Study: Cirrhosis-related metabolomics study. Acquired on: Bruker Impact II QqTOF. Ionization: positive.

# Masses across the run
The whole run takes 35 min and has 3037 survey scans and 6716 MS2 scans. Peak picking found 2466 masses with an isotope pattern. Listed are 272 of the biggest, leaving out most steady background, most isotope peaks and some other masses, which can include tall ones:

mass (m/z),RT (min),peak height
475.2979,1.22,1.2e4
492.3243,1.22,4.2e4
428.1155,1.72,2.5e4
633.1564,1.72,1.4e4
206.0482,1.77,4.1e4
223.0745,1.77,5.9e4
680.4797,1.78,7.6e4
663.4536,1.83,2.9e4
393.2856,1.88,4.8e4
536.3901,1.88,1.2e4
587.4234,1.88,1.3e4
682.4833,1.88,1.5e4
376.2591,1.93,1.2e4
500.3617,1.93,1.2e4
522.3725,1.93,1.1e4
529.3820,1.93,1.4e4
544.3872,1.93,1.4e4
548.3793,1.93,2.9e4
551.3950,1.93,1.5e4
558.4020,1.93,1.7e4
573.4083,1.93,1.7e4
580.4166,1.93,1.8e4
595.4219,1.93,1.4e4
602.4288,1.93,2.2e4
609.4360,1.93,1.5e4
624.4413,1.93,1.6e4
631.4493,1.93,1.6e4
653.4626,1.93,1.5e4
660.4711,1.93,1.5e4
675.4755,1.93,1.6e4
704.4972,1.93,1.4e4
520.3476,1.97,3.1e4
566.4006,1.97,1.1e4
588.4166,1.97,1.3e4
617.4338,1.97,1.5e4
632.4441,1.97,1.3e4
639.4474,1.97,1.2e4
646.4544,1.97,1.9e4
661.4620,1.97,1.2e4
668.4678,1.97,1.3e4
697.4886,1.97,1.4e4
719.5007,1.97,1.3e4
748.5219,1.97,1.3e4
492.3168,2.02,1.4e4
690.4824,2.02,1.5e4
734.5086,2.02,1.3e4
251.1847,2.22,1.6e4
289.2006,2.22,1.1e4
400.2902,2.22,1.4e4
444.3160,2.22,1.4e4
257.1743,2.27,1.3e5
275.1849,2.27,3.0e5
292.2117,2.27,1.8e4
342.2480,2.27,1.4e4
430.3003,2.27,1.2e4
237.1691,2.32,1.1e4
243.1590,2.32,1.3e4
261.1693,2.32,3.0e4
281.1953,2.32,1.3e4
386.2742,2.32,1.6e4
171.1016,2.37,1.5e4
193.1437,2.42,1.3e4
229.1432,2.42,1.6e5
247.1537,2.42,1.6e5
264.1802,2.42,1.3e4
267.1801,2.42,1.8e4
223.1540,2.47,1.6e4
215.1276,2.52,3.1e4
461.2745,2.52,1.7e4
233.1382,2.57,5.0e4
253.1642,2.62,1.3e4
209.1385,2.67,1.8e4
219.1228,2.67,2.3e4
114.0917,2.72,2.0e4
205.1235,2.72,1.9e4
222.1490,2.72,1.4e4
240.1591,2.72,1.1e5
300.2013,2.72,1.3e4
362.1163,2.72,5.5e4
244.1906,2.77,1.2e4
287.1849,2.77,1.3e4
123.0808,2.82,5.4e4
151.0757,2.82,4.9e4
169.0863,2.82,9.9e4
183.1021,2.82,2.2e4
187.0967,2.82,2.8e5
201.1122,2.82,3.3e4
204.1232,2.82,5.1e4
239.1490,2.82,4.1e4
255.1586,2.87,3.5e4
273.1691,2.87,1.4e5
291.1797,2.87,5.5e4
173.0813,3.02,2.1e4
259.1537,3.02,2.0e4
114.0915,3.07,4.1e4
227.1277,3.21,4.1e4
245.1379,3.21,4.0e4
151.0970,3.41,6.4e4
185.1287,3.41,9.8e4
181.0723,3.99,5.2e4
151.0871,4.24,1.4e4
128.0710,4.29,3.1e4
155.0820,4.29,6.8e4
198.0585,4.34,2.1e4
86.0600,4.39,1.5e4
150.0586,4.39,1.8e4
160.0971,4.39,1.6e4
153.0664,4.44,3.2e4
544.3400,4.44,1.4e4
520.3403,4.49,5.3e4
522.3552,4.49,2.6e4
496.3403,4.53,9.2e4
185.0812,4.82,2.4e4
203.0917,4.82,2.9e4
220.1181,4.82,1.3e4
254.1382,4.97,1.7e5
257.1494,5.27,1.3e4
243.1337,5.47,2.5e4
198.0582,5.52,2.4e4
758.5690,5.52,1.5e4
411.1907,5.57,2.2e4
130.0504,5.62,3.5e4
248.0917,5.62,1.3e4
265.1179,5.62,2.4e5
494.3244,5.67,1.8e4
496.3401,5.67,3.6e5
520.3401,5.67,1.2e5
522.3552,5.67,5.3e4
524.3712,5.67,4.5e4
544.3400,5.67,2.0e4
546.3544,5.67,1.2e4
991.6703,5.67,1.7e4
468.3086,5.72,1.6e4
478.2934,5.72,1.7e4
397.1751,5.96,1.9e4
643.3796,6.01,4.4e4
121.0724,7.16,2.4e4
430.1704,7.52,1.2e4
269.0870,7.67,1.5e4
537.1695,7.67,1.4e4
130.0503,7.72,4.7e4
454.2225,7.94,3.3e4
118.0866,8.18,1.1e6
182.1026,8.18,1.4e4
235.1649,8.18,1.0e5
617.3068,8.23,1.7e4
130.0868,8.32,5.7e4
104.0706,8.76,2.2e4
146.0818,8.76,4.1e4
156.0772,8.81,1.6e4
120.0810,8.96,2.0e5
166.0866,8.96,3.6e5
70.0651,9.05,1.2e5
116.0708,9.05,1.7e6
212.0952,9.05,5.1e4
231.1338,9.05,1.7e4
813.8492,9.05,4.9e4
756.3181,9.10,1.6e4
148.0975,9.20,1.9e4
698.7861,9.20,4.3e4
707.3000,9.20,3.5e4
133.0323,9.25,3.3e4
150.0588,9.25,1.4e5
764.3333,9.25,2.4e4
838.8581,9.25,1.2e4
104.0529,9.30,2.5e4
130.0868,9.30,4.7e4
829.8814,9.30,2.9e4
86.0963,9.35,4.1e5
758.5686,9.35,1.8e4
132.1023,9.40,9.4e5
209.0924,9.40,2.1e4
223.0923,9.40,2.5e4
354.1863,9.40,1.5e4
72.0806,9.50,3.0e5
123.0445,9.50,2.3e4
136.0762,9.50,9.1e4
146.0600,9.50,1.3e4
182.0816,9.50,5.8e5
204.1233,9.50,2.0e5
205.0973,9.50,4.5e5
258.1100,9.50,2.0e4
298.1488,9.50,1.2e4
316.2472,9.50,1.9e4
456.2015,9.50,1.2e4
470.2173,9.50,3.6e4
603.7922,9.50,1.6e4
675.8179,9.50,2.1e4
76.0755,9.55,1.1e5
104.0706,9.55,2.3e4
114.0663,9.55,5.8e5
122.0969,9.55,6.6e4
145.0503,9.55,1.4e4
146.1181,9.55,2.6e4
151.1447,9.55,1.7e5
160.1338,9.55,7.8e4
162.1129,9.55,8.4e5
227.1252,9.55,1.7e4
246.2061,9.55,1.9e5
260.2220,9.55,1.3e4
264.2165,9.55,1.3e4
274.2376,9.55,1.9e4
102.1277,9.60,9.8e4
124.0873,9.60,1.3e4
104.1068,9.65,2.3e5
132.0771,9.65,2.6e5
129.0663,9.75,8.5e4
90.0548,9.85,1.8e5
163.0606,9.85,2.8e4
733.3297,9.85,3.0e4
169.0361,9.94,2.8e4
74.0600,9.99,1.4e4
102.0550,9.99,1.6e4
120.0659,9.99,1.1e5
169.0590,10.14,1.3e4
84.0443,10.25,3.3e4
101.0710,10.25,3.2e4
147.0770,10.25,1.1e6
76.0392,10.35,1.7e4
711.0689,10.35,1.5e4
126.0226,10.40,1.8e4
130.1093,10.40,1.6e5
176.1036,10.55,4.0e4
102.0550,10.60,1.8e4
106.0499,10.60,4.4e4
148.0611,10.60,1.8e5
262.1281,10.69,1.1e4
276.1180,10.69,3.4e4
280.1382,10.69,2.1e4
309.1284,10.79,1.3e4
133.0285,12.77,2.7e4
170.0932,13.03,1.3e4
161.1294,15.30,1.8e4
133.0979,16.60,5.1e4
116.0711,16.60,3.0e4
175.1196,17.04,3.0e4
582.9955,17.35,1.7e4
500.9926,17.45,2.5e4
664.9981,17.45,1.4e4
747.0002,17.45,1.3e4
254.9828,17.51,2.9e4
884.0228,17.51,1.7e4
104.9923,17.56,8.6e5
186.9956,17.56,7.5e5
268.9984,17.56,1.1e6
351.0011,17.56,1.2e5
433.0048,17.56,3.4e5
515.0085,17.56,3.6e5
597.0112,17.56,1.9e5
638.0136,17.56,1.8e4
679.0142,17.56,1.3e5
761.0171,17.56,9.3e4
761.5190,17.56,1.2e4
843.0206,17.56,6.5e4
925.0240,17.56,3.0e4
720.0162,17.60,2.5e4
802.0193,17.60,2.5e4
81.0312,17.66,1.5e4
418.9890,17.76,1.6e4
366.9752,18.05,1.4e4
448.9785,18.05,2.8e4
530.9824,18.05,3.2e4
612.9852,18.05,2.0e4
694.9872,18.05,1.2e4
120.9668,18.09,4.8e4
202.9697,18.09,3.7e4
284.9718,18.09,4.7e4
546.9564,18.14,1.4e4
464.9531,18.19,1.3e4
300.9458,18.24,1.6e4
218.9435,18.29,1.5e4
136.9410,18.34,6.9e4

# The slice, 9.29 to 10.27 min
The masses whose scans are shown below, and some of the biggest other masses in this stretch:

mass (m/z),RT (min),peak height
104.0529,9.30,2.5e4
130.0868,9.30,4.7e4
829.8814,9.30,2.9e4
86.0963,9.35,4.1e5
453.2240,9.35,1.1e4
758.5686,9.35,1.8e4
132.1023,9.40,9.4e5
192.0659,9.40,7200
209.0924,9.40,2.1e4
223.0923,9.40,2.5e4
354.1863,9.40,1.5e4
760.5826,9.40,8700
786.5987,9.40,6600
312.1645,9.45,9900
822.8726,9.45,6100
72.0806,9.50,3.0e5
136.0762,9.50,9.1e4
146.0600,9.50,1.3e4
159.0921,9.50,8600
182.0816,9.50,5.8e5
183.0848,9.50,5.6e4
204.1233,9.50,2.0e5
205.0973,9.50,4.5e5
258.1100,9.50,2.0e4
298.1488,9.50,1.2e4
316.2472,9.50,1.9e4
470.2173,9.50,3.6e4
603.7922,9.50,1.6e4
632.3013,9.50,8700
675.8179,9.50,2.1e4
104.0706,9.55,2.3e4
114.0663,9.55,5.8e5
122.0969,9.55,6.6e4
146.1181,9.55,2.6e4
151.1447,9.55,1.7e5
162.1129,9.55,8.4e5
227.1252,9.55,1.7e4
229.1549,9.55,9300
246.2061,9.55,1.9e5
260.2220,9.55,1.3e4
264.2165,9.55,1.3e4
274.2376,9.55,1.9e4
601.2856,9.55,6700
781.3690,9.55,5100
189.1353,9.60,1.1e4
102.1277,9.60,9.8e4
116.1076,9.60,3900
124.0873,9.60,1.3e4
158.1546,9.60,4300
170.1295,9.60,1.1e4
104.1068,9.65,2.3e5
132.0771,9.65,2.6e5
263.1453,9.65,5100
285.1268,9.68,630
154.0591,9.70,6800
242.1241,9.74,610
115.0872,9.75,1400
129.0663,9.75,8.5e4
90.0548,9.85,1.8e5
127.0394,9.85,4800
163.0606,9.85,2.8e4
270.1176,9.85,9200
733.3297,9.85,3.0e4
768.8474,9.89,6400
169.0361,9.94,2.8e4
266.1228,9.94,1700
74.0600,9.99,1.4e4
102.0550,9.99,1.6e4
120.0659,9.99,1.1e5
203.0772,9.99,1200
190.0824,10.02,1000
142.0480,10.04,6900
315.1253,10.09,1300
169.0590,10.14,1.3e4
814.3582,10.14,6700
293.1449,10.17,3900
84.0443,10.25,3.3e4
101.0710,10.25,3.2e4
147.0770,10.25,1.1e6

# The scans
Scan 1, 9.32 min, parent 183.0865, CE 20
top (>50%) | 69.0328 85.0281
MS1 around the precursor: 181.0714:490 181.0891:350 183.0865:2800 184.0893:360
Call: Mannitol, OCC(O)C(O)C(O)C(O)CO or a close isomer (C6H14O6, [M+H]+). Confidence 1.00.
Candidates for C6H14O6 [M+H]+, with the chance of each: 0.29 Mannitol, OCC(O)C(O)C(O)C(O)CO | 0.09 1-methoxypentane-1,2,3,4,5-pentol, COC(O)C(O)C(O)C(O)CO | 0.62 not listed
Peak assignments: 85.0281 C4H5O2+ | 69.0328 C4H5O+

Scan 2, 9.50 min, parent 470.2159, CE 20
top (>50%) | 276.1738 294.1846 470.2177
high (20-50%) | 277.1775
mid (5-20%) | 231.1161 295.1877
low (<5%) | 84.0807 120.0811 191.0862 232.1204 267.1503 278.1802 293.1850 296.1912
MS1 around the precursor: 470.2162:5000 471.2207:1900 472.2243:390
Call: Ion C26H32NO7+, likely [M+H]+ of C26H31NO7; structure open. Confidence 0.91.
Candidates for C26H31NO7 [M+H]+, with the chance of each: 0.18 CN(C)CCC=C1c2ccccc2CC(OC2OC(C(=O)O)C(O)C(O)C2O)c2ccccc21 (in silico) | 0.09 C[N+](C)(CCC=C1c2ccccc2CC(O)c2ccccc21)C1OC(C(=O)[O-])C(O)C(O)C1O | 0.73 not listed
Peak assignments: 470.2177 C26H32NO7+ (precursor) | 294.1846 C20H24NO+ | 276.1738 C20H22N+ | 231.1161 C18H15+

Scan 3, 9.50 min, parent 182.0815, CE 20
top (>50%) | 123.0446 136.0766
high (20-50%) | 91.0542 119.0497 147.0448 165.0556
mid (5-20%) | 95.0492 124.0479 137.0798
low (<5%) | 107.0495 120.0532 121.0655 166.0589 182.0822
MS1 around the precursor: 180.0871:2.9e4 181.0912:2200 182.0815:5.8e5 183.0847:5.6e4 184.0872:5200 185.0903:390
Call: C9H11NO3, seen as [M+H]+. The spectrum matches Tyrosine, NC(Cc1ccc(O)cc1)C(=O)O (MSI level 2).
Peak assignments: 182.0822 C9H12NO3+ (precursor) | 165.0556 C9H9O3+ | 147.0448 C9H7O2+ | 136.0766 C8H10NO+ | 123.0446 C7H7O2+ | 121.0655 C8H9O+ | 119.0497 C8H7O+ | 107.0495 C7H7O+ | 95.0492 C6H7O+ | 91.0542 C7H7+

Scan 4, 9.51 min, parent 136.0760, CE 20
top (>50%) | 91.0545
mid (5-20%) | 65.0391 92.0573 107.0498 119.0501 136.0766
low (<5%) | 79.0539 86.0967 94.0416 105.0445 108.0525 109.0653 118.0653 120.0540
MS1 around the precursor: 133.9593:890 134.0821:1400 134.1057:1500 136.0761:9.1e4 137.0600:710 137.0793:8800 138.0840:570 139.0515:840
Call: Comes out with scan 3, which has this ion among its fragments, so it may be a piece broken off in the ion source. Going by this scan only: The ion is C8H10NO+. May be an in-source fragment. Confidence 1.00.
Peak assignments: 136.0766 C8H10NO+ (precursor) | 119.0501 C8H7O+ | 107.0498 C7H7O+ | 91.0545 C7H7+ | 65.0391 C5H5+

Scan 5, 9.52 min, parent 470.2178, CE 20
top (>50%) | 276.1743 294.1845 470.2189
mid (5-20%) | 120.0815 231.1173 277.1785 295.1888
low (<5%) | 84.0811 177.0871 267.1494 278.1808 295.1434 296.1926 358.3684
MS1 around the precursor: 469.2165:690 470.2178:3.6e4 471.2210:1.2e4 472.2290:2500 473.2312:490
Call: Ion C26H32NO7+, likely [M+H]+ of C26H31NO7; structure open. Confidence 0.89.
Candidates for C26H31NO7 [M+H]+, with the chance of each: 0.18 CN(C)CCC=C1c2ccccc2CC(OC2OC(C(=O)O)C(O)C(O)C2O)c2ccccc21 (in silico) | 0.09 C[N+](C)(CCC=C1c2ccccc2CC(O)c2ccccc21)C1OC(C(=O)[O-])C(O)C(O)C1O | 0.73 not listed
Peak assignments: 470.2189 C26H32NO7+ (precursor) | 294.1845 C20H24NO+ | 276.1743 C20H22N+ | 231.1173 C18H15+ | 120.0815 C8H10N+

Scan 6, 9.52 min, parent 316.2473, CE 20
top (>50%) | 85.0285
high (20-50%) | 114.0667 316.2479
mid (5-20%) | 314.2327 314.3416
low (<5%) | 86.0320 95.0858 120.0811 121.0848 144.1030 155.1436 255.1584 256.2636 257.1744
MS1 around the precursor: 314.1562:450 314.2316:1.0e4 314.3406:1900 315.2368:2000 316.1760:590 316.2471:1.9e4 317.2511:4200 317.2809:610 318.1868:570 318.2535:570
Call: acylcarnitine; CAR 10:0; C17H33NO4; [M+H]+.
Peak assignments: 316.2479 C17H34NO4+ (precursor) | 257.1744 C14H25O4+ | 85.0285 C4H5O2+

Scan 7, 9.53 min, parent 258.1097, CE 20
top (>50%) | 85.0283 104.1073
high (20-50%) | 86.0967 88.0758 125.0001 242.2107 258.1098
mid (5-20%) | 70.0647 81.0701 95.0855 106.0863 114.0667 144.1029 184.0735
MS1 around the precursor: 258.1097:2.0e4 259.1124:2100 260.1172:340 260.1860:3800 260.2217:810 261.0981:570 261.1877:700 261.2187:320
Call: Tentative composition C8H21NO6P+. Confidence 0.89.
Peak assignments: 258.1098 C8H21NO6P+ (precursor) | 184.0735 C5H15NO4P+ | 144.1029 C7H14NO2+ | 125.0001 C2H6O4P+ | 106.0863 C4H12NO2+ | 104.1073 C5H14NO+ | 95.0855 C7H11+ | 88.0758 C4H10NO+ | 86.0967 C5H12N+ | 85.0283 C4H5O2+ | 81.0701 C6H9+ | 70.0647 C4H8N+

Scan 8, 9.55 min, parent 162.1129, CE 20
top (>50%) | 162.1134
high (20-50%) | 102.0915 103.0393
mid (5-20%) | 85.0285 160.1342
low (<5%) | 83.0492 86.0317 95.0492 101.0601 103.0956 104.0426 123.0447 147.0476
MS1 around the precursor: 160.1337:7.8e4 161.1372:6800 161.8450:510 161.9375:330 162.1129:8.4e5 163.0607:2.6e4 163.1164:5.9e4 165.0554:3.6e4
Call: The ion is C7H16NO3+. Confidence 1.00.
Peak assignments: 162.1134 C7H16NO3+ (precursor) | 103.0393 C4H7O3+ | 102.0915 C5H12NO+ | 101.0601 C5H9O2+ | 85.0285 C4H5O2+

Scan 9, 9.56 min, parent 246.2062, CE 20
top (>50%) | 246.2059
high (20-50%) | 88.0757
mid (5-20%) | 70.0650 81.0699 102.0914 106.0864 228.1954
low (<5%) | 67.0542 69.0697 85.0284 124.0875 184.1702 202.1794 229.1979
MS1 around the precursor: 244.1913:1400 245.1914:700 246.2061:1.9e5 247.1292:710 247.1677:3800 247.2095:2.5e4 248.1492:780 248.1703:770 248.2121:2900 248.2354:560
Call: The ion is C13H28NO3+. Confidence 0.99.
Peak assignments: 246.2059 C13H28NO3+ (precursor) | 228.1954 C13H26NO2+ | 202.1794 C11H24NO2+ | 184.1702 C11H22NO+ | 106.0864 C4H12NO2+ | 102.0914 C5H12NO+ | 88.0757 C4H10NO+ | 85.0284 C4H5O2+ | 81.0699 C6H9+ | 70.0650 C4H8N+ | 69.0697 C5H9+ | 67.0542 C5H7+

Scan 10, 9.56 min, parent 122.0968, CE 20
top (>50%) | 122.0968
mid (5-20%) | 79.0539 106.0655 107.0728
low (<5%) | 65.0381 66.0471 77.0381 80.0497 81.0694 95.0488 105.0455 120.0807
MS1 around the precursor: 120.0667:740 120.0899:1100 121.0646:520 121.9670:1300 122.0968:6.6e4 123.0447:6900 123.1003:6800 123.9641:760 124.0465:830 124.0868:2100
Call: The ion is C8H12N+. Confidence 0.92.
Peak assignments: 122.0968 C8H12N+ (precursor) | 106.0655 C7H8N+ | 81.0694 C6H9+ | 80.0497 C5H6N+ | 79.0539 C6H7+ | 77.0381 C6H5+ | 65.0381 C5H5+

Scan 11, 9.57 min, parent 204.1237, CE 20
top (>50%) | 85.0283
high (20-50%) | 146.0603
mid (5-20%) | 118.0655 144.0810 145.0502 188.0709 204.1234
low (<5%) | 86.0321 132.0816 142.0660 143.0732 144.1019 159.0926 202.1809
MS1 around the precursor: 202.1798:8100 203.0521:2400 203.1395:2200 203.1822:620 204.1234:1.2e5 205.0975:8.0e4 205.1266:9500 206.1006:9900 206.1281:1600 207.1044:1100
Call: The ion is C9H18NO4+. Confidence 0.99.
Peak assignments: 204.1234 C9H18NO4+ (precursor) | 145.0502 C6H9O4+ | 132.0816 C9H10N+ | 118.0655 C8H8N+ | 85.0283 C4H5O2+

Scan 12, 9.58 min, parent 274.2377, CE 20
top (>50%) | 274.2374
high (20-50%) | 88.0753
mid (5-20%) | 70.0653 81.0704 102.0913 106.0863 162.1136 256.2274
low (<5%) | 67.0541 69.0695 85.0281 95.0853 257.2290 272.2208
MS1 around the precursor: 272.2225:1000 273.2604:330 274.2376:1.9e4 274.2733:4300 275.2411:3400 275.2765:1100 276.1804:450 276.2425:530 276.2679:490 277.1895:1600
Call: The ion is C15H32NO3+. Confidence 0.92.
Peak assignments: 274.2374 C15H32NO3+ (precursor) | 256.2274 C15H30NO2+ | 162.1136 C7H16NO3+ | 106.0863 C4H12NO2+ | 102.0913 C5H12NO+ | 95.0853 C7H11+ | 88.0753 C4H10NO+ | 85.0281 C4H5O2+ | 81.0704 C6H9+ | 70.0653 C4H8N+ | 69.0695 C5H9+ | 67.0541 C5H7+

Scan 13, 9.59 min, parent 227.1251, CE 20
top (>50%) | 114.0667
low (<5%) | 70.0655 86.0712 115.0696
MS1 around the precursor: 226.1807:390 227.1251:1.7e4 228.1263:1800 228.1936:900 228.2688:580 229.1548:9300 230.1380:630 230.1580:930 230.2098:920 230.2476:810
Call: The ion is C8H15N6O2+. Confidence 0.99.
Peak assignments: 114.0667 C4H8N3O+

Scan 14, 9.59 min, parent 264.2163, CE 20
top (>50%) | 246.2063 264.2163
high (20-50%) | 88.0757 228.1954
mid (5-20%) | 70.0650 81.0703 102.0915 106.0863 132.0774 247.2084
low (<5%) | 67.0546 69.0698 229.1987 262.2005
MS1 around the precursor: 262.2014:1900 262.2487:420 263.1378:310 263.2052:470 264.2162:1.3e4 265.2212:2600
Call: Tentative composition C13H30NO4+. Confidence 0.59.
Peak assignments: 264.2163 C13H30NO4+ (precursor) | 246.2063 C13H28NO3+ | 228.1954 C13H26NO2+ | 106.0863 C4H12NO2+ | 102.0915 C5H12NO+ | 88.0757 C4H10NO+ | 81.0703 C6H9+ | 70.0650 C4H8N+ | 67.0546 C5H7+

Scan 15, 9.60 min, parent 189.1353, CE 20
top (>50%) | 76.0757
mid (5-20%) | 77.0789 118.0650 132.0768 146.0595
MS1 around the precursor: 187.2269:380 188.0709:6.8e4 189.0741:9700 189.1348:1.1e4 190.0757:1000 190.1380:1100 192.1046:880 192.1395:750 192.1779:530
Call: Low-mass fragments fit 76.0757 C3H10NO+. Candidate ion formulas, none certain: C7H17N4O2+, score 0.22.

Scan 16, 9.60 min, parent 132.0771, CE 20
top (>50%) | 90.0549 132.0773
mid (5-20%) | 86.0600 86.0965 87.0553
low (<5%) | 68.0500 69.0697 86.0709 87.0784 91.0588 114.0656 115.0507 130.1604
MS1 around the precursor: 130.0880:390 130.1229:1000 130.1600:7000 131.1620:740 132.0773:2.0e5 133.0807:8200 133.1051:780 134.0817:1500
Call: [M+H]+ of Creatine (C4H9N3O2); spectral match. CN(CC(=O)O)C(=N)N.
Peak assignments: 132.0773 C4H10N3O2+ (precursor) | 115.0507 C4H7N2O2+ | 114.0656 C4H8N3O+ | 90.0549 C3H8NO2+ | 87.0553 C3H7N2O+

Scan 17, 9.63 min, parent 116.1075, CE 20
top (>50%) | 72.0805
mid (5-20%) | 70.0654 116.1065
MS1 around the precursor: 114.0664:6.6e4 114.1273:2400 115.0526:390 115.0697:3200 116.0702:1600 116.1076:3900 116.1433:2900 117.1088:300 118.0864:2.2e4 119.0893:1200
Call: The ion is C6H14NO+. Confidence 1.00. The spectrum may be mixed.
Peak assignments: 116.1065 C6H14NO+ (precursor) | 72.0805 C4H10N+ | 70.0654 C4H8N+

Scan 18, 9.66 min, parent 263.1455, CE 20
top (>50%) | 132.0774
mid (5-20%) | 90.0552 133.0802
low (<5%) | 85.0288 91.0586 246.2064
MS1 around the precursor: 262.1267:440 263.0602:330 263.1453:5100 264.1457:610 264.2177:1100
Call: Appears at about the same time as scan 16, and together they fit one molecule, C4H9N3O2, as [M+H]+ there and [2M+H]+ here. So this ion is probably C8H19N6O4+.
Peak assignments: 132.0774 C4H10N3O2+ | 90.0552 C3H8NO2+

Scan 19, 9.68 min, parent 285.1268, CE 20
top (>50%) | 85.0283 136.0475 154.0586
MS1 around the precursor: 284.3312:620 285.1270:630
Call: The ion is C8H18N6NaO4+. This ion alone may not settle the call. Confidence 0.98.
Peak assignments: 85.0283 C4H5O2+

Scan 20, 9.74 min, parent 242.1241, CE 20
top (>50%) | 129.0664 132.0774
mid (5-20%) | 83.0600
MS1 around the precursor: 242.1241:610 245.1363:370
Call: Ion C9H16N5O3+, likely [M+H]+ of C9H15N5O3; structure open. Confidence 0.94.
Peak assignments: 132.0774 C4H10N3O2+ | 129.0664 C5H9N2O2+ | 83.0600 C4H7N2+

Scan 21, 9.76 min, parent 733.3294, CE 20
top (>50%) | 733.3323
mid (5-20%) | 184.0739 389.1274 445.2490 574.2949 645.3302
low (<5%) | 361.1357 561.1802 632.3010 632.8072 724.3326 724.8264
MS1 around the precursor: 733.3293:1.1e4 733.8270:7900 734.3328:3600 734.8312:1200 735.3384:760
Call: Likely multiply charged ion. This ion alone may not settle the call. Confidence 0.90.

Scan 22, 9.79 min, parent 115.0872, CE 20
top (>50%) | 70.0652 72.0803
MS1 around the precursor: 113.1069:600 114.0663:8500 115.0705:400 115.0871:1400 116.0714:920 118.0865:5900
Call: Ion C5H11N2O+, likely [M+H]+ of C5H10N2O; structure open. Confidence 0.97.
Peak assignments: 72.0803 C4H10N+ | 70.0652 C4H8N+

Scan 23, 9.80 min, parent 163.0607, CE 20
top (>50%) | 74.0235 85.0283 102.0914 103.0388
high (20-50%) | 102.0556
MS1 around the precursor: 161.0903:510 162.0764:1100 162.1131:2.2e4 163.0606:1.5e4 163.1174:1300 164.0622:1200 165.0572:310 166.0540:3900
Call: The ion is C6H11O5+. This ion alone may not settle the call.

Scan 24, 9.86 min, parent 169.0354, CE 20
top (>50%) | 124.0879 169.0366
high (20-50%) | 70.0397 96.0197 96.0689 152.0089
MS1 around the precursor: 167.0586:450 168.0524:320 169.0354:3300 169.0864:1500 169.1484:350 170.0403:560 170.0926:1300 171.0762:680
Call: Tentative composition C5H5N4O3+.

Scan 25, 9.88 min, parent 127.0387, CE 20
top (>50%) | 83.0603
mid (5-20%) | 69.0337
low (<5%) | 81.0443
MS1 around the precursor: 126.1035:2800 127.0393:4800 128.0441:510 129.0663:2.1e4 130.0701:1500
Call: The ion is C6H7O3+. This ion alone may not settle the call. Much of the strong signal is not assigned to this ion.

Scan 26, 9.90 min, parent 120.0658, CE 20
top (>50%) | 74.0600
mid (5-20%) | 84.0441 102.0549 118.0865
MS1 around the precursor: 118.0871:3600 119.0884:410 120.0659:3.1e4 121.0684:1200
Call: [M+H]+ of C4H9NO3; best candidate, uncertain: threonine, CC(O)C(N)C(=O)O. Confidence 0.64.
Candidates for C4H9NO3 [M+H]+, with the chance of each: 0.64 threonine, CC(O)C(N)C(=O)O | 0.36 not listed
Peak assignments: 102.0549 C4H8NO2+ | 84.0441 C4H6NO+ | 74.0600 C3H8NO+

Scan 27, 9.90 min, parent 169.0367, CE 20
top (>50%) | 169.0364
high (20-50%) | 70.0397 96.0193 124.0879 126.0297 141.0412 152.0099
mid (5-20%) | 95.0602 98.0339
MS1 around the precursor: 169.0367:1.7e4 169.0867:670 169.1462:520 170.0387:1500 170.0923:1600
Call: [M+H]+ of C5H4N4O3, probably Uric acid, O=c1[nH]c(=O)c2[nH]c(O)nc2[nH]1. Confidence 0.85.
Candidates for C5H4N4O3 [M+H]+, with the chance of each: 0.85 Uric acid, O=c1[nH]c(=O)c2[nH]c(O)nc2[nH]1 | 0.04 2,4-dihydro-1H-pyrazolo[4,3-d]pyrimidine-3,5,7-trione, O=c1[nH]c(=O)c2[nH][nH]c(=O)c2[nH]1 | 0.11 not listed
Peak assignments: 169.0364 C5H5N4O3+ (precursor) | 141.0412 C4H5N4O2+ | 126.0297 C4H4N3O2+ | 98.0339 C3H4N3O+ | 96.0193 C3H2N3O+

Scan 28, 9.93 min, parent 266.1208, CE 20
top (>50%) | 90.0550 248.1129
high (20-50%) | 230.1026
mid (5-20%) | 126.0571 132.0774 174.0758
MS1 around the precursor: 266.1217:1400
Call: Mass differences fit H2O to 248.1129. Candidate ion formulas, none certain: C10H20NO7+, score 0.68; C14H20NO2S+, score 0.32. Top candidate: [M+H]+ of C10H19NO7. If C10H20NO7+: fragment formulas: 248.1129 C10H18NO6+, 230.1026 C10H16NO5+, 174.0758 C7H12NO4+, 126.0571 C6H8NO2+, 90.0550 C3H8NO2+.

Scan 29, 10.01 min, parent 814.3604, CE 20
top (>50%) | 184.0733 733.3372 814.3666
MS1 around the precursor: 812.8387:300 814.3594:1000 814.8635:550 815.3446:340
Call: Likely multiply charged ion. This ion alone may not settle the call. Confidence 0.90.

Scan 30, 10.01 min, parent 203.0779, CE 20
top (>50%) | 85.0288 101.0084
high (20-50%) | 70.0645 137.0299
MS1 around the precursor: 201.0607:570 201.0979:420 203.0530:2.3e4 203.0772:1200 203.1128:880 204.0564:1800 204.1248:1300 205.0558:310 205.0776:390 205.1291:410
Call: Tentative composition C6H11N4O4+. Confidence 0.51. The spectrum may be mixed.
Peak assignments: 85.0288 C4H5O2+ | 70.0645 C4H8N+

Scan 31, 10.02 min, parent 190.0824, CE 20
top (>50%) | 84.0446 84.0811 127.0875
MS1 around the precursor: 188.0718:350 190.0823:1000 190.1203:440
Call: Ion C6H12N3O4+, likely [M+H]+ of C6H11N3O4; structure open. Confidence 0.79.
Peak assignments: 84.0811 C5H10N+ | 84.0446 C4H6NO+

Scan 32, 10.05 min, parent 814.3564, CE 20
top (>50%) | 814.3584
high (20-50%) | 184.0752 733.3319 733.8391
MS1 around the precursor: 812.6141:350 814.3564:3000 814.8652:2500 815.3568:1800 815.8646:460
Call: Likely multiply charged ion. This ion alone may not settle the call. Confidence 0.90.

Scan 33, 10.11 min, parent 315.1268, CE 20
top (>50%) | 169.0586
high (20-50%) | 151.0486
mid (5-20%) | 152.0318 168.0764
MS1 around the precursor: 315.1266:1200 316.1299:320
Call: The ion is C10H20N4NaO6+. Confidence 0.96.
Peak assignments: 151.0486 C5H8N2NaO2+

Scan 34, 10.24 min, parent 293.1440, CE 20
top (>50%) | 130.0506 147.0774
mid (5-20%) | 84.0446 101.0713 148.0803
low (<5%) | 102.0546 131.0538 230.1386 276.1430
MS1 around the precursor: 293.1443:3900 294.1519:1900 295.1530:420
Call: The ion is C10H21N4O6+. Confidence 1.00. Likely class: Carboxylic acids and derivatives.
Peak assignments: 147.0774 C5H11N2O3+ | 130.0506 C5H8NO3+ | 101.0713 C4H9N2O+ | 84.0446 C4H6NO+

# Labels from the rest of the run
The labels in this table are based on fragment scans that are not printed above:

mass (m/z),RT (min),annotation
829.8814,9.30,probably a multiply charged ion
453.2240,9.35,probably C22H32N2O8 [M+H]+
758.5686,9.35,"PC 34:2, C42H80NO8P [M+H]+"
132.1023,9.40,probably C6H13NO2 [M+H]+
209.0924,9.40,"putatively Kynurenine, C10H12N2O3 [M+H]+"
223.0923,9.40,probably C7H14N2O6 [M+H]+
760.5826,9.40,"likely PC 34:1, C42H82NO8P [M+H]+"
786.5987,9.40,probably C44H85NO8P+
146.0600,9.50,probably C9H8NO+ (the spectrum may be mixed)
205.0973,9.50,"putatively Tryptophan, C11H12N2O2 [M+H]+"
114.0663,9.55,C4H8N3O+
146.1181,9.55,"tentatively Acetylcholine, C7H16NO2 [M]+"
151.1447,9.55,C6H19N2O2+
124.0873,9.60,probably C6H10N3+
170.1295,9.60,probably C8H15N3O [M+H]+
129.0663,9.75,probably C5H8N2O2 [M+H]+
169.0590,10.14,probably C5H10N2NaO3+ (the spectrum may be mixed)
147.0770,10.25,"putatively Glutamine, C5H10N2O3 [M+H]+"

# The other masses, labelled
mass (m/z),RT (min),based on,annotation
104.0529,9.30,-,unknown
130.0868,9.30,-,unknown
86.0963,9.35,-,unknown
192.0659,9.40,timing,probably [M+H-NH3]+ of the molecule that gives 209.0924 (putatively Kynurenine)
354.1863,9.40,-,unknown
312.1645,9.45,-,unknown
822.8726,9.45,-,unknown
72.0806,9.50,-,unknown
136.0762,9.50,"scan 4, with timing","C8H10NO+, probably an in-source fragment of the molecule that gives 182.0816 (putatively Tyrosine)"
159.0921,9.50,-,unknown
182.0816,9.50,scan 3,"putatively Tyrosine, C9H11NO3 [M+H]+"
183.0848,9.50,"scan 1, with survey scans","probably an isotope peak of 182.0816, and not the ion that its scan alone suggests"
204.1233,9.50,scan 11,C9H18NO4+
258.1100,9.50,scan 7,tentatively C8H21NO6P+
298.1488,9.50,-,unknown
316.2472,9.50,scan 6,"CAR 10:0, C17H33NO4 [M+H]+"
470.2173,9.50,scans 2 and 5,probably C26H31NO7 [M+H]+
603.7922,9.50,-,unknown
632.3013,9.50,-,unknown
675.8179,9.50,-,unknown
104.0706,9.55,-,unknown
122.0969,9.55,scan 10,C8H12N+
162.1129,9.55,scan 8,C7H16NO3+
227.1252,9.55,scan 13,C8H15N6O2+
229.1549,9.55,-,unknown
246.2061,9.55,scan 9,C13H28NO3+
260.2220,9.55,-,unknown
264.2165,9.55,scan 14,tentatively C13H30NO4+
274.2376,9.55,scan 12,C15H32NO3+
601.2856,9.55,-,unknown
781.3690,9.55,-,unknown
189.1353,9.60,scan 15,unknown
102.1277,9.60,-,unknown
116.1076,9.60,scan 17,C6H14NO+ (the spectrum may be mixed)
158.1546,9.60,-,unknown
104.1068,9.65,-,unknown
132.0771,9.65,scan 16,"putatively Creatine, C4H9N3O2 [M+H]+"
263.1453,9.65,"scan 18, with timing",probably [2M+H]+ of the molecule that gives 132.0771 (putatively Creatine)
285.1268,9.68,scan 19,probably C8H18N6NaO4+
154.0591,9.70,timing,probably [M+Na]+ of the molecule that gives 132.0771 (putatively Creatine)
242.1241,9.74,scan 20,probably C9H15N5O3 [M+H]+
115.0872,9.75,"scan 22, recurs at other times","probably C5H10N2O [M+H]+ (perhaps background, or a peak's tail)"
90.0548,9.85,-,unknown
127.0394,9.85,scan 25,probably C6H7O3+ (the spectrum may be mixed)
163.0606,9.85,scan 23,probably C6H11O5+
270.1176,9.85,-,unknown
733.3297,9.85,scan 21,probably a multiply charged ion
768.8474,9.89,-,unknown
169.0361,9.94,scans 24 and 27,"likely Uric acid, C5H4N4O3 [M+H]+"
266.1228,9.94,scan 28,unknown
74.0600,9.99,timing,probably an in-source fragment of the molecule that gives 120.0659 (tentatively threonine)
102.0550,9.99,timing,probably an in-source fragment of the molecule that gives 120.0659 (tentatively threonine)
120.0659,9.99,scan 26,"tentatively threonine, C4H9NO3 [M+H]+"
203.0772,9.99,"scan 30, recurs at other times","tentatively C6H11N4O4+ (the spectrum may be mixed) (perhaps background, or a peak's tail)"
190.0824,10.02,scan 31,probably C6H11N3O4 [M+H]+
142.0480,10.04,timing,probably [M+Na]+ of the molecule that gives 120.0659 (tentatively threonine)
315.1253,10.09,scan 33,C10H20N4NaO6+
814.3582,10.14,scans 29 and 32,probably a multiply charged ion
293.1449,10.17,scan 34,C10H21N4O6+
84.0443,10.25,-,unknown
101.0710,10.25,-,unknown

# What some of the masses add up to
- At 9.40 min, 2 masses probably come from one molecule, putatively Kynurenine (C10H12N2O3): 209.0924 [M+H]+ and 192.0659 [M+H-NH3]+.
- At 9.50 min, 2 masses probably come from one molecule, putatively Tyrosine (C9H11NO3): 182.0816 [M+H]+ and 136.0762 fragment.
- At 9.65 min, 3 masses probably come from one molecule, putatively Creatine (C4H9N3O2): 132.0771 [M+H]+, 154.0591 [M+Na]+ and 263.1453 [2M+H]+.
- At 9.99 min, 4 masses probably come from one molecule, tentatively threonine (C4H9NO3): 120.0659 [M+H]+, 142.0480 [M+Na]+, 74.0600 fragment and 102.0550 fragment.